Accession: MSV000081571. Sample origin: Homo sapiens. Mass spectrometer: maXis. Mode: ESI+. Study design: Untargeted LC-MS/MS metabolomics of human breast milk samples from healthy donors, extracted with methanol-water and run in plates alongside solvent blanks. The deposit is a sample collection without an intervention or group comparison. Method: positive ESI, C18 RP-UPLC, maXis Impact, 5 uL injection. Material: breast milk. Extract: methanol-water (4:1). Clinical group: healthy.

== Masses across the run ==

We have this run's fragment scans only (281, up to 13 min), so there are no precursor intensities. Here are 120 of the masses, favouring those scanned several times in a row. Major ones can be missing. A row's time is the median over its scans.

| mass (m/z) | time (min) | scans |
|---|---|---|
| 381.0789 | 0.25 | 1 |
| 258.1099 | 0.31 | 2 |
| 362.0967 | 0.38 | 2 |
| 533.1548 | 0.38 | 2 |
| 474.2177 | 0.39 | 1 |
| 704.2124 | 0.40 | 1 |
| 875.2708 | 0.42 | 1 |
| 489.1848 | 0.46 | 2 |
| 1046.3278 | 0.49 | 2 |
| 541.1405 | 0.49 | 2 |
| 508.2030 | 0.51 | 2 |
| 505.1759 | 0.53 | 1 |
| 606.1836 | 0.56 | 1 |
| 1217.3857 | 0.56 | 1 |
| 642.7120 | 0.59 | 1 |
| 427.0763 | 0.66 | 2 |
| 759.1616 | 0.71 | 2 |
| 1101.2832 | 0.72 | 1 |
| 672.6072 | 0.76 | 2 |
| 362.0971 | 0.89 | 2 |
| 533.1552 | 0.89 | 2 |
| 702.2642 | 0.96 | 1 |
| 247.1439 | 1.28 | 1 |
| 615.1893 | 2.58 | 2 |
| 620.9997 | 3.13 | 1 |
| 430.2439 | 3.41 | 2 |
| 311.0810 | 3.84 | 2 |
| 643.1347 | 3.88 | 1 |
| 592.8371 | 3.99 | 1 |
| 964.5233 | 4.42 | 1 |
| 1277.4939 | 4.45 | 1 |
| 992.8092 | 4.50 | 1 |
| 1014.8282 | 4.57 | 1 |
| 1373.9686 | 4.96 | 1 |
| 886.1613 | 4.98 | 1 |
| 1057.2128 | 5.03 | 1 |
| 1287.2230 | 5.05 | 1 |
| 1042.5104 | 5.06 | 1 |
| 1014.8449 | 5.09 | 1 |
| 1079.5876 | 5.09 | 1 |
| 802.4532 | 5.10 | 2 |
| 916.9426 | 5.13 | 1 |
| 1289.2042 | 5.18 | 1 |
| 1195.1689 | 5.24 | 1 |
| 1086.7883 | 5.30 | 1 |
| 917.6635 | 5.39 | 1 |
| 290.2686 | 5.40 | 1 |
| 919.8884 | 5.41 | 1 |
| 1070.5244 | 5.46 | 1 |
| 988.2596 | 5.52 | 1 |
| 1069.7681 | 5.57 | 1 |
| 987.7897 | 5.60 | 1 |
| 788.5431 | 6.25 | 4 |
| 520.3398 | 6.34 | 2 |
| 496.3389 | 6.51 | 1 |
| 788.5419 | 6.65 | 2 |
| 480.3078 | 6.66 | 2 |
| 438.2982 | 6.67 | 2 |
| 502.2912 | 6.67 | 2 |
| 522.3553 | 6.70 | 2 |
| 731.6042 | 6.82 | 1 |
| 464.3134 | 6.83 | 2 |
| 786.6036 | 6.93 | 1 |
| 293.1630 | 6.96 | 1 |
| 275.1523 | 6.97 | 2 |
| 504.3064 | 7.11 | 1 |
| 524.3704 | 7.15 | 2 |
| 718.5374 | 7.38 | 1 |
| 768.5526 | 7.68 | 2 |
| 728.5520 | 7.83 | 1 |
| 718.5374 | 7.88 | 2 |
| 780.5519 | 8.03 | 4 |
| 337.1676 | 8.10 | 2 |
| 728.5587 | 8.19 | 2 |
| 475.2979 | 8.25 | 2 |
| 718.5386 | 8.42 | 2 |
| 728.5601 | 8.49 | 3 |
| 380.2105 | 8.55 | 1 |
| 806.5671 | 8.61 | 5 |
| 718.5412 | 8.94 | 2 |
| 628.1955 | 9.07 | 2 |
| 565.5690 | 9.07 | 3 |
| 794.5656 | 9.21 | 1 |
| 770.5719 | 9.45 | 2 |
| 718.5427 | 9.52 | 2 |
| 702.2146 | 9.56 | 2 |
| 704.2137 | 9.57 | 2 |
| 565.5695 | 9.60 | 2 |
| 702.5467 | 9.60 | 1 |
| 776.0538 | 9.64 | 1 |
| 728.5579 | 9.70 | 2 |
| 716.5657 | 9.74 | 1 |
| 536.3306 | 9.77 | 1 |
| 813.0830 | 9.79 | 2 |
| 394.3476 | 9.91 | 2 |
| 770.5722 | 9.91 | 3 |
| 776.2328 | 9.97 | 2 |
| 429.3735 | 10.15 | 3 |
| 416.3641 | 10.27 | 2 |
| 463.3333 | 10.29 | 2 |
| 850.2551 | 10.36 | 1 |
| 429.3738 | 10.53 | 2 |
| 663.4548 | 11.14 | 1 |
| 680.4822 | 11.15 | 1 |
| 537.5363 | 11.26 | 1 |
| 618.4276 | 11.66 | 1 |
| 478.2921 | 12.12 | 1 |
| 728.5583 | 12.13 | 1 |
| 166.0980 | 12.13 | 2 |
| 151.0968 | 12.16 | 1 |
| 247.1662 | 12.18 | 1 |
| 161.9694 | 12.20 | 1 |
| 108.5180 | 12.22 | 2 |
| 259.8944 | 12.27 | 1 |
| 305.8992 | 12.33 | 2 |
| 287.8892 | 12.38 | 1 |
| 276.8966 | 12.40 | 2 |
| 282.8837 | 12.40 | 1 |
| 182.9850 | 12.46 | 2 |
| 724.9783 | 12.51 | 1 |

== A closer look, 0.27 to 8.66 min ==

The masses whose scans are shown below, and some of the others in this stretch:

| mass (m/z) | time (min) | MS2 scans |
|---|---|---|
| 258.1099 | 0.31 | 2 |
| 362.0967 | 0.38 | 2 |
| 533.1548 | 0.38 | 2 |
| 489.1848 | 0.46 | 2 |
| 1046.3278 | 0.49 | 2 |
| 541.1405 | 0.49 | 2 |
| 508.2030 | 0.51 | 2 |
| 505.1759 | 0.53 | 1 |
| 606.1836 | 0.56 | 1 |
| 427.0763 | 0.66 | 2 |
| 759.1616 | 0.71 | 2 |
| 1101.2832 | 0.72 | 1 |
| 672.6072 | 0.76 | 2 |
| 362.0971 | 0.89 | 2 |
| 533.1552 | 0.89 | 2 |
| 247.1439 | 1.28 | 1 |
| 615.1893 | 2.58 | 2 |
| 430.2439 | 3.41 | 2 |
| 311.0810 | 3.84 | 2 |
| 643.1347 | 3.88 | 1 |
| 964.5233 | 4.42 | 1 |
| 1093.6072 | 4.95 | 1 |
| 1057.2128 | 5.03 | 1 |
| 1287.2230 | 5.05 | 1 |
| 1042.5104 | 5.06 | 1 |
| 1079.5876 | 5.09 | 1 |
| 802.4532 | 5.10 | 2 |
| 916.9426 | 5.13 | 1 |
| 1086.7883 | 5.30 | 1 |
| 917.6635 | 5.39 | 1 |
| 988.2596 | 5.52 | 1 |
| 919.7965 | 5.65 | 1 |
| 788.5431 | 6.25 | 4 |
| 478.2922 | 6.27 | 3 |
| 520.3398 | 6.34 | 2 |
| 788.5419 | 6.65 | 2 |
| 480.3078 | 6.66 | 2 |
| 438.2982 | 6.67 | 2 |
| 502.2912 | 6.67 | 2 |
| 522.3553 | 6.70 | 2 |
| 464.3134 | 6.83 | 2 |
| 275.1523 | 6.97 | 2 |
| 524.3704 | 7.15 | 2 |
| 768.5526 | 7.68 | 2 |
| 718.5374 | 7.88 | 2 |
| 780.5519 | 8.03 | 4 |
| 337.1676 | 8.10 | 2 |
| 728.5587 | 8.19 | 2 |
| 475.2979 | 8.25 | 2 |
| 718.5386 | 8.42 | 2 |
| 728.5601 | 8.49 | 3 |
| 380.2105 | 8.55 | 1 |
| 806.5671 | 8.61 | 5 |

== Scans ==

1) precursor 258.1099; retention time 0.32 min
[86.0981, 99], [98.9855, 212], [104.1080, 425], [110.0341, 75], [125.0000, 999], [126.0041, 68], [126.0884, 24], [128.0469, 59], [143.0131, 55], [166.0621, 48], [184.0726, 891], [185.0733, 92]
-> Formula C8H20NO6P, ion [M+H]+. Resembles Glycero-3-phosphocholine (C[N+](C)(C)CCOP(=O)([O-])OCC(O)CO) but not peak for peak; possibly an isomer. Belongs to Lipids and lipid-like molecules > Glycerophospholipids.
Assigned peaks: m/z 104.1080 C5H14NO+ loss of C3H7O5P | m/z 125.0000 C2H6O4P+ loss of C6H15NO2 | m/z 166.0621 C5H13NO3P+ loss of C3H8O3 | m/z 184.0726 C5H15NO4P+ loss of C3H6O2

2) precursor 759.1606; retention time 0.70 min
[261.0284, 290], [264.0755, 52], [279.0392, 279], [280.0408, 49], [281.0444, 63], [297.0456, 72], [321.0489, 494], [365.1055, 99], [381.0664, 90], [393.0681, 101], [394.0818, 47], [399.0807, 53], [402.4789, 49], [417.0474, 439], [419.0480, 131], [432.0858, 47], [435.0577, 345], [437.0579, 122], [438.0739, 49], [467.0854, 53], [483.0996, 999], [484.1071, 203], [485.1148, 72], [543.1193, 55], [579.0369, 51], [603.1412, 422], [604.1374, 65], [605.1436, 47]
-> Level 4: C23H39N2O24S+.
Assigned peaks: m/z 438.0739 C11H20NO17+ | m/z 485.1148 C17H25O16+ | m/z 543.1193 C19H27O18+ | m/z 579.0369 C13H23O23S+ loss of C10H16N2O

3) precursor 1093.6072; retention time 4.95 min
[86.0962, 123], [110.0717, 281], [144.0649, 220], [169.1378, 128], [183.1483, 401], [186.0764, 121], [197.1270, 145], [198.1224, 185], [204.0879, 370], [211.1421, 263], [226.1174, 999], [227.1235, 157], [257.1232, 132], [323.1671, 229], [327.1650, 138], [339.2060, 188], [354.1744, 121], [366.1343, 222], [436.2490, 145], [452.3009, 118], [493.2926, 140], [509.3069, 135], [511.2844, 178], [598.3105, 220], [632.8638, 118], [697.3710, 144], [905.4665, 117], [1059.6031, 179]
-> Small ions: 144.0649 C6H10NO3+, 86.0962 C5H12N+.

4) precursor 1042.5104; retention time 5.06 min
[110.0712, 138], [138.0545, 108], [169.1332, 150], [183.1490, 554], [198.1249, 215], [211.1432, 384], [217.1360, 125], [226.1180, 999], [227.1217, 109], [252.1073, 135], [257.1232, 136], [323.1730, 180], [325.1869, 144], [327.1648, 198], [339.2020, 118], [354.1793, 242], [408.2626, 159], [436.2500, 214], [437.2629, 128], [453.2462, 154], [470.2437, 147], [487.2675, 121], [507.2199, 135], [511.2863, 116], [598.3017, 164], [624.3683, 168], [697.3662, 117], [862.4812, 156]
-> Small ions: 110.0712 C5H8N3+.

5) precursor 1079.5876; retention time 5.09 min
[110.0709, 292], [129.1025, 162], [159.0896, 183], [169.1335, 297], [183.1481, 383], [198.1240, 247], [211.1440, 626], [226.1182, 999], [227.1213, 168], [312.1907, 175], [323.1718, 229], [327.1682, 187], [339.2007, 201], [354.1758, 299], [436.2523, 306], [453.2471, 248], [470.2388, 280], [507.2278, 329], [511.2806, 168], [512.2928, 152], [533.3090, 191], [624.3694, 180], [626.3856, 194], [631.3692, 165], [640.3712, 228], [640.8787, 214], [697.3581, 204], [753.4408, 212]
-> Tentative composition C51H83N8O17+.
Assigned peaks: m/z 110.0709 C5H8N3+ | m/z 129.1025 C6H13N2O+ | m/z 169.1335 C9H17N2O+ | m/z 198.1240 C9H16N3O2+ | m/z 211.1440 C11H19N2O2+ | m/z 226.1182 C10H16N3O3+

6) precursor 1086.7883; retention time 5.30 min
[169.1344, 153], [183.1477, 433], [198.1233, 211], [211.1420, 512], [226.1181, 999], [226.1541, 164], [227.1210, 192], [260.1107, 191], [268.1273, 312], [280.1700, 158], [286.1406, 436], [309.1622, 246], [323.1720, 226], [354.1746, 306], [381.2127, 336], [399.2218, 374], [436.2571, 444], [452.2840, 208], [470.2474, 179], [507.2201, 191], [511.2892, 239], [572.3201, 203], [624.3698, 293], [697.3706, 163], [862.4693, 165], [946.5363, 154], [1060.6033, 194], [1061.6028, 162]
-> Small ions: 169.1344 C9H17N2O+.

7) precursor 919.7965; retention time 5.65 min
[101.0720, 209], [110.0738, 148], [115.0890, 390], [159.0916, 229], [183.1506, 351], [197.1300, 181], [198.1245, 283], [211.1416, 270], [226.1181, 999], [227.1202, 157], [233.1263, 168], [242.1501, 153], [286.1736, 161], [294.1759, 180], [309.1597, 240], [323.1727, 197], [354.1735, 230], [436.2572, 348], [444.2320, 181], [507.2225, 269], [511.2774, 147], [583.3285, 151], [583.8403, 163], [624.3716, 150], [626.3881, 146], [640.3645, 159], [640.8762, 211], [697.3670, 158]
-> Small ions: 159.0916 C10H11N2+, 101.0720 C4H9N2O+.

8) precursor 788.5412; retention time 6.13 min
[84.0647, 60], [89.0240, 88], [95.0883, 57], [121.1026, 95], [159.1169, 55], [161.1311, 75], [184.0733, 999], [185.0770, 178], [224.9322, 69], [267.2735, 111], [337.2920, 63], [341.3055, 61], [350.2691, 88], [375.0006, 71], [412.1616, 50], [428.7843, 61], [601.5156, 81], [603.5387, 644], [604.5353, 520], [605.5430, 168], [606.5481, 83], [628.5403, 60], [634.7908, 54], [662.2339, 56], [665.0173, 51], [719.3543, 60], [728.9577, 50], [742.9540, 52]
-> [M+H]+ of PS 36:2, C42H78NO10P (rule-based lipid annotation).
Assigned peaks: m/z 89.0240 C3H5O3+ | m/z 159.1169 C12H15+ | m/z 341.3055 C21H41O3+ | m/z 350.2691 C21H36NO3+ | m/z 603.5387 C39H71O4+ loss of C3H8NO6P | m/z 628.5403 C37H75NO4P+ loss of C5H4O6

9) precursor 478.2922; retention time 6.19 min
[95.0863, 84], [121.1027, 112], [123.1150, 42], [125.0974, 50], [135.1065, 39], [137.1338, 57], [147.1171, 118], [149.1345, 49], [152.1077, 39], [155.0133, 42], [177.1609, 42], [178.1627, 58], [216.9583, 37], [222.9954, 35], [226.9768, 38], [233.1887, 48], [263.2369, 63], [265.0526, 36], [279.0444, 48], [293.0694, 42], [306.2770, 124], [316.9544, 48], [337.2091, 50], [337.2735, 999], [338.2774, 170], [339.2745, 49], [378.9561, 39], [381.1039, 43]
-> LPE 18:2, C23H44NO7P, [M+H]+; lysophosphatidylethanolamine by its class-specific fragments.
Assigned peaks: m/z 95.0863 C7H11+ | m/z 147.1171 C11H15+ | m/z 263.2369 C18H31O+ | m/z 337.2735 C21H37O3+ loss of C2H8NO4P

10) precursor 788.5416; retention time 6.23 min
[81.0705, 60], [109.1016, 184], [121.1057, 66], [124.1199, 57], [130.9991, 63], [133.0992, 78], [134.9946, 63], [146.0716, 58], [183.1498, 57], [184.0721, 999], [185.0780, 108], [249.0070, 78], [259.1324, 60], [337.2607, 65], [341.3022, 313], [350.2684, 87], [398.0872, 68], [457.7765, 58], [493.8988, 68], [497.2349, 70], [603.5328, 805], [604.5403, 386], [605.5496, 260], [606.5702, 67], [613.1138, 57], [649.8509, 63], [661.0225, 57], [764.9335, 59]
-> PS 36:2, C42H78NO10P, [M+H]+; phosphatidylserine by its class-specific fragments.
Assigned peaks: m/z 81.0705 C6H9+ | m/z 109.1016 C8H13+ | m/z 259.1324 C16H19O3+ | m/z 337.2607 C17H37O6+ | m/z 350.2684 C21H36NO3+ | m/z 603.5328 C39H71O4+ loss of C3H8NO6P | m/z 604.5403 C35H75NO4P+ loss of C7H4O6 | m/z 605.5496 C39H73O4+ loss of C3H6NO6P

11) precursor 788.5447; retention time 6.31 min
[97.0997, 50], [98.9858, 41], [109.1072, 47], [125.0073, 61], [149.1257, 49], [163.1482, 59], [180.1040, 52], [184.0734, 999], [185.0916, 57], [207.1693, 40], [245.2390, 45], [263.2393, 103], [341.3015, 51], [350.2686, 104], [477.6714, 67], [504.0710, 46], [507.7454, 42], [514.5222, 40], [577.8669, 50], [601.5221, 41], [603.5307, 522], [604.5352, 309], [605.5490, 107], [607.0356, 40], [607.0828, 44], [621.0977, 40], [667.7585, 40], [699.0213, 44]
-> Fragments are those of a phosphatidylserine. Mass fits PS 36:2, C42H78NO10P, as [M+H]+. Sum composition; the individual chains are not resolved.
Assigned peaks: m/z 163.1482 C12H19+ | m/z 350.2686 C21H36NO3+ | m/z 514.5222 C32H68NO3+ | m/z 601.5221 C39H69O4+ loss of C3H10NO6P | m/z 605.5490 C39H73O4+ loss of C3H6NO6P

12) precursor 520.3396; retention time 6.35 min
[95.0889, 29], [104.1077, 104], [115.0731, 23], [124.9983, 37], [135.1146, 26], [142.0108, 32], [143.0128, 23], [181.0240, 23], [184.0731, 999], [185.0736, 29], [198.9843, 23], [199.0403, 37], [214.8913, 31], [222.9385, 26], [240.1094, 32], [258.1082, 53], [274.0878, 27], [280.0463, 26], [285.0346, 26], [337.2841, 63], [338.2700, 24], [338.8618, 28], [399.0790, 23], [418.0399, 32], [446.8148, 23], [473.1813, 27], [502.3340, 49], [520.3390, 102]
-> LPC 18:2, C26H50NO7P, [M+H]+; lysophosphatidylcholine by its class-specific fragments. Double-bond position and branching are not determined.
Assigned peaks: m/z 104.1077 C5H14NO+ | m/z 184.0731 C5H15NO4P+ | m/z 520.3390 C26H51NO7P+ (precursor)

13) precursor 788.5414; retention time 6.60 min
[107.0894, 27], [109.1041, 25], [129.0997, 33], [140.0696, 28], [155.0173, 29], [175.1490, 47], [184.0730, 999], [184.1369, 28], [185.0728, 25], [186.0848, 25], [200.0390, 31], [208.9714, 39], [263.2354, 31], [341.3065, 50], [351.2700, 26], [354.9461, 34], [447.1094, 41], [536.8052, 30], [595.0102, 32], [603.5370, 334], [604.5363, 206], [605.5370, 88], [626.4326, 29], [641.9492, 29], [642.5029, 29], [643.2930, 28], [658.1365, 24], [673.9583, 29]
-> [M+H]+ of PS 36:2, C42H78NO10P (rule-based lipid annotation).
Assigned peaks: m/z 175.1490 C13H19+ | m/z 341.3065 C21H41O3+ | m/z 603.5370 C39H71O4+ loss of C3H8NO6P

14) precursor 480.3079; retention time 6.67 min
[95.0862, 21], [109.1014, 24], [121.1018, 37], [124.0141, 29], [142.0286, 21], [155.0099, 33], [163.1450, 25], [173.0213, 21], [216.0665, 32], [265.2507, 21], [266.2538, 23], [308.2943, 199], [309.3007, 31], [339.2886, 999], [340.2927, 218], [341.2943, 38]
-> Level 3: LPE 18:1 | C23H46NO7P | [M+H]+. Double-bond position and branching are not determined.
Assigned peaks: m/z 308.2943 C20H38NO+ loss of C3H9O6P | m/z 339.2886 C21H39O3+ loss of C2H8NO4P

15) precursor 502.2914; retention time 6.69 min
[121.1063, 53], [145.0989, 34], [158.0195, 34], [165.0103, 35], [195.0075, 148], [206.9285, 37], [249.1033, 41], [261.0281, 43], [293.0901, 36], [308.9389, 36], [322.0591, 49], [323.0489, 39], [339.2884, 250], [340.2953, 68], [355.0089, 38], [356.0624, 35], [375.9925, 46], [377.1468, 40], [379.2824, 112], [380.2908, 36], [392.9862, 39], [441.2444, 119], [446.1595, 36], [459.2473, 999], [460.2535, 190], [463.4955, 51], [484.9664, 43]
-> Elutes with scan 14, and the two masses fit one molecule, C23H46NO7P, as [M+H]+ there and [M+Na]+ here. That would make the ion C23H46NNaO7P+.
Assigned peaks: m/z 379.2824 C21H40NaO4+ loss of C2H6NO3P | m/z 459.2473 C21H41NaO7P+ loss of C2H5N

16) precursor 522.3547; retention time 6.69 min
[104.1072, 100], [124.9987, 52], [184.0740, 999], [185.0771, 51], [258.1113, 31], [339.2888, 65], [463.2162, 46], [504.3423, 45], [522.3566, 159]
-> Lipid: LPC 18:1 (C26H52NO7P, [M+H]+). Double-bond position and branching are not determined.
Assigned peaks: m/z 104.1072 C5H14NO+ | m/z 184.0740 C5H15NO4P+ | m/z 339.2888 C21H39O3+ loss of C5H14NO4P | m/z 522.3566 C26H53NO7P+ (precursor)

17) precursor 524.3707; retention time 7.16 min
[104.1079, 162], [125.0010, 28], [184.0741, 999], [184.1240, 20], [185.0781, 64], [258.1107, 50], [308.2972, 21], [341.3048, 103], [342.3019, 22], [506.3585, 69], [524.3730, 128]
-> [M+H]+ of LPC 18:0, C26H54NO7P (rule-based lipid annotation).
Assigned peaks: m/z 104.1079 C5H14NO+ | m/z 184.0741 C5H15NO4P+ | m/z 258.1107 C8H21NO6P+ | m/z 341.3048 C21H41O3+ loss of C5H14NO4P | m/z 506.3585 C26H53NO6P+ loss of H2O | m/z 524.3730 C26H55NO7P+ (precursor)

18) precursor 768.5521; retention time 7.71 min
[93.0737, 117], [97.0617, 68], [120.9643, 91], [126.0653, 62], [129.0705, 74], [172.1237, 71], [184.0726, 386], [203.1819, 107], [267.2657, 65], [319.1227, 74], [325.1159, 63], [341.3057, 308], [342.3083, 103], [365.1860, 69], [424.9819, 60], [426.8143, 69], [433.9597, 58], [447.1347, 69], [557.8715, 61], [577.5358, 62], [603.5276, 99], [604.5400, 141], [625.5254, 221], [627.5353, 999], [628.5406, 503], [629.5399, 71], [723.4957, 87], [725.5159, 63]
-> Composition C43H79NO8P+; not identified further. Likely class: Glycerophospholipids.
Assigned peaks: m/z 129.0705 C10H9+ | m/z 184.0726 C5H15NO4P+ | m/z 341.3057 C21H41O3+ | m/z 365.1860 C20H30O4P+ | m/z 604.5400 C39H72O4+• | m/z 627.5353 C41H71O4+ loss of C2H8NO4P | m/z 628.5406 C37H75NO4P+ loss of C6H4O4 | m/z 723.4957 C41H72O8P+ loss of C2H7N | m/z 725.5159 C41H74O8P+ loss of C2H5N

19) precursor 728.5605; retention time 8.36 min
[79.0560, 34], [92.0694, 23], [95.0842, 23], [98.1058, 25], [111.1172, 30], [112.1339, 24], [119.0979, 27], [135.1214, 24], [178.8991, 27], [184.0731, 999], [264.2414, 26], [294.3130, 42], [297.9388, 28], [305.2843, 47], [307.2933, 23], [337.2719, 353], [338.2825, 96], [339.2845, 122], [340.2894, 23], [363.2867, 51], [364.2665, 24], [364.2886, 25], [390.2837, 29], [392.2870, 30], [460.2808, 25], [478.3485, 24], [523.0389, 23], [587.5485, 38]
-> Composition C41H79NO7P+; not identified further. Likely class: Glycerophospholipids.
Assigned peaks: m/z 184.0731 C5H15NO4P+ | m/z 305.2843 C21H37O+ | m/z 338.2825 C17H41NO3P+

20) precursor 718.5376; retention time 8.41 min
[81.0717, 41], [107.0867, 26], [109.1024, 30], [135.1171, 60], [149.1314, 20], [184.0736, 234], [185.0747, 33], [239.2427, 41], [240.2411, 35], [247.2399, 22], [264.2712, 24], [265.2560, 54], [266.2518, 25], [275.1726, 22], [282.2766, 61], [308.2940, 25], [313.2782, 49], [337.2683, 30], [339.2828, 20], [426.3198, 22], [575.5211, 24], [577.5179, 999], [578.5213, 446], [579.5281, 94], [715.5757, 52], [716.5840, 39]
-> Composition C39H77NO8P+; not identified further. Likely class: Glycerophospholipids.
Assigned peaks: m/z 135.1171 C10H15+ | m/z 184.0736 C5H15NO4P+ | m/z 577.5179 C37H69O4+ loss of C2H8NO4P

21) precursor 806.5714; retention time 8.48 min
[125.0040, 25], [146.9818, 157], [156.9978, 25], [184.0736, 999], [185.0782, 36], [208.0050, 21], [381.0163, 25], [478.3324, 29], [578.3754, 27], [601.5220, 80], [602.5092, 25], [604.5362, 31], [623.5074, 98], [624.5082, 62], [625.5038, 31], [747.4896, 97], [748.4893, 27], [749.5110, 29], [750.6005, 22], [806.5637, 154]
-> C46H81NO8P+; most likely C46H80NO8P as [M+H]+. No structure assigned. Likely class: Glycerophospholipids.
Assigned peaks: m/z 184.0736 C5H15NO4P+ | m/z 601.5220 C39H69O4+ | m/z 806.5637 C46H81NO8P+ (precursor)

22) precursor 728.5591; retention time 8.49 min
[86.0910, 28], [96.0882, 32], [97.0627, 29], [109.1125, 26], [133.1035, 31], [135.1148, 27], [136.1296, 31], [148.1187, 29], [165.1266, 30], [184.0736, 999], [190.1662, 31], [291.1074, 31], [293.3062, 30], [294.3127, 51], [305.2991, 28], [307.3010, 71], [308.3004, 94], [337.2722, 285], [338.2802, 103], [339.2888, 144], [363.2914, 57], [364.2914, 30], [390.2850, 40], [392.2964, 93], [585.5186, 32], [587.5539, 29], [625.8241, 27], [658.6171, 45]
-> Composition C41H79NO7P+; not identified further. Likely class: Glycerophospholipids.
Assigned peaks: m/z 184.0736 C5H15NO4P+ | m/z 307.3010 C21H39O+ | m/z 337.2722 C21H37O3+ | m/z 339.2888 C21H39O3+ | m/z 363.2914 C23H39O3+ | m/z 392.2964 C27H38NO+

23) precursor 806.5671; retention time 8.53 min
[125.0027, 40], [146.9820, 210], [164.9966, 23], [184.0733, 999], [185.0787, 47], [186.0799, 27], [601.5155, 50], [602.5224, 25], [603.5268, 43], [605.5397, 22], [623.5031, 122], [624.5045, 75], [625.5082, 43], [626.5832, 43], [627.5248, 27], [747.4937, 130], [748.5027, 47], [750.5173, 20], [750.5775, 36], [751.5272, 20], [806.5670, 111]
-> C46H81NO8P+; most likely C46H80NO8P as [M+H]+. No structure assigned. Likely class: Glycerophospholipids.
Assigned peaks: m/z 184.0733 C5H15NO4P+ | m/z 747.4937 C43H72O8P+ loss of C3H9N | m/z 806.5670 C46H81NO8P+ (precursor)

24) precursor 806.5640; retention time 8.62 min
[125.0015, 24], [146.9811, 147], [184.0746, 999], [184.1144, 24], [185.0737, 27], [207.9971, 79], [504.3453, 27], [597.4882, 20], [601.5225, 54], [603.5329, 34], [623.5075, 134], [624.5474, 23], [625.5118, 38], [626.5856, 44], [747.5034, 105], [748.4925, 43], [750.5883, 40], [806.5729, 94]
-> C46H81NO8P+; most likely C46H80NO8P as [M+H]+. No structure assigned. Likely class: Glycerophospholipids.
Assigned peaks: m/z 184.0746 C5H15NO4P+ | m/z 748.4925 C42H71NO8P+ loss of C4H10 | m/z 806.5729 C46H81NO8P+ (precursor)

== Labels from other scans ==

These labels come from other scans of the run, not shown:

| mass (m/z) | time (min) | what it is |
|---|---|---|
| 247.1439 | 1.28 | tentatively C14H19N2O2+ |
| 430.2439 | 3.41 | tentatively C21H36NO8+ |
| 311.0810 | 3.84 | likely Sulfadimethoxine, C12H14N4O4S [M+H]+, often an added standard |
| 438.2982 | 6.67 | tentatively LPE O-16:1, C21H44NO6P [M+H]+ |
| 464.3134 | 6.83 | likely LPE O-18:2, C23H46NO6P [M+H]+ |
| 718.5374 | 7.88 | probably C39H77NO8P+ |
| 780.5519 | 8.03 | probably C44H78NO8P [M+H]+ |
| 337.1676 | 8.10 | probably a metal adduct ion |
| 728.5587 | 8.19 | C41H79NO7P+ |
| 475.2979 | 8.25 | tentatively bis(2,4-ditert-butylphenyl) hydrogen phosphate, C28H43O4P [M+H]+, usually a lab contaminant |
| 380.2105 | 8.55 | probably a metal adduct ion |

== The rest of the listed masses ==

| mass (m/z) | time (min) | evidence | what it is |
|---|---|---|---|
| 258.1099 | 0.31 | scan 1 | tentatively Glycero-3-phosphocholine or an isomer, C8H20NO6P [M+H]+ |
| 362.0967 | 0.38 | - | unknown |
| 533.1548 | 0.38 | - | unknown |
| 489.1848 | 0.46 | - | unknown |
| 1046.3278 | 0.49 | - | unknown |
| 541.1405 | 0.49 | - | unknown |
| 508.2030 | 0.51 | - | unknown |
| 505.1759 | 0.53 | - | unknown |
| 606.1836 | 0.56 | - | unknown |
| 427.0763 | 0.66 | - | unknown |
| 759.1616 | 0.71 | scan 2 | C23H39N2O24S+ |
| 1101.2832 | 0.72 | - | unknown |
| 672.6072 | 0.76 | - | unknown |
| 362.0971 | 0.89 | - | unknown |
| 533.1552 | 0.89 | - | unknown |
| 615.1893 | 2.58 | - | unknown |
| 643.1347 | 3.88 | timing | probably [2M+Na]+ of the molecule that gives 311.0810 (likely Sulfadimethoxine), often an added standard |
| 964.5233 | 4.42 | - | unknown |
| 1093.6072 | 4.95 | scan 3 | unknown |
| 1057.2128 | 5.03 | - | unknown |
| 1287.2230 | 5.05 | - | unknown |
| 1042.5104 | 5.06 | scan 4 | unknown |
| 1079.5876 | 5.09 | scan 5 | tentatively C51H83N8O17+ |
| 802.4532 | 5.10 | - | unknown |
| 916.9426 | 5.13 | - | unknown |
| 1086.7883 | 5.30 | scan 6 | unknown |
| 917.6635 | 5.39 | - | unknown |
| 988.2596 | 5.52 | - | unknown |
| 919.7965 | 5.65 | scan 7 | unknown |
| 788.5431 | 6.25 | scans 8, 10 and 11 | PS 36:2, C42H78NO10P [M+H]+ |
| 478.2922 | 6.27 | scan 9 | LPE 18:2, C23H44NO7P [M+H]+ |
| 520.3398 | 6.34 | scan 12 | LPC 18:2, C26H50NO7P [M+H]+ |
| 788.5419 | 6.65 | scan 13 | PS 36:2, C42H78NO10P [M+H]+ |
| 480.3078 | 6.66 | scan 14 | LPE 18:1, C23H46NO7P [M+H]+ |
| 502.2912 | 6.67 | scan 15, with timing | probably [M+Na]+ of the molecule that gives 480.3078 (LPE 18:1) |
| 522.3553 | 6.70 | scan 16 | LPC 18:1, C26H52NO7P [M+H]+ |
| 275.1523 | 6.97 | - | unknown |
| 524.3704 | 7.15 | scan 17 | LPC 18:0, C26H54NO7P [M+H]+ |
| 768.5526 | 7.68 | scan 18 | C43H79NO8P+ |
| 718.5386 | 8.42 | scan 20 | C39H77NO8P+ |
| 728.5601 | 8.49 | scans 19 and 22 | C41H79NO7P+ |
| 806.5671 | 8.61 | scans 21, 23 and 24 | probably C46H80NO8P [M+H]+ |

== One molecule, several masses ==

- At 3.84 min, 2 masses probably come from one molecule, likely Sulfadimethoxine (C12H14N4O4S), often an added standard: 311.0810 [M+H]+ and 643.1347 [2M+Na]+.
- At 6.66 min, 2 masses probably come from one molecule, LPE 18:1 (C23H46NO7P): 480.3078 [M+H]+ and 502.2912 [M+Na]+.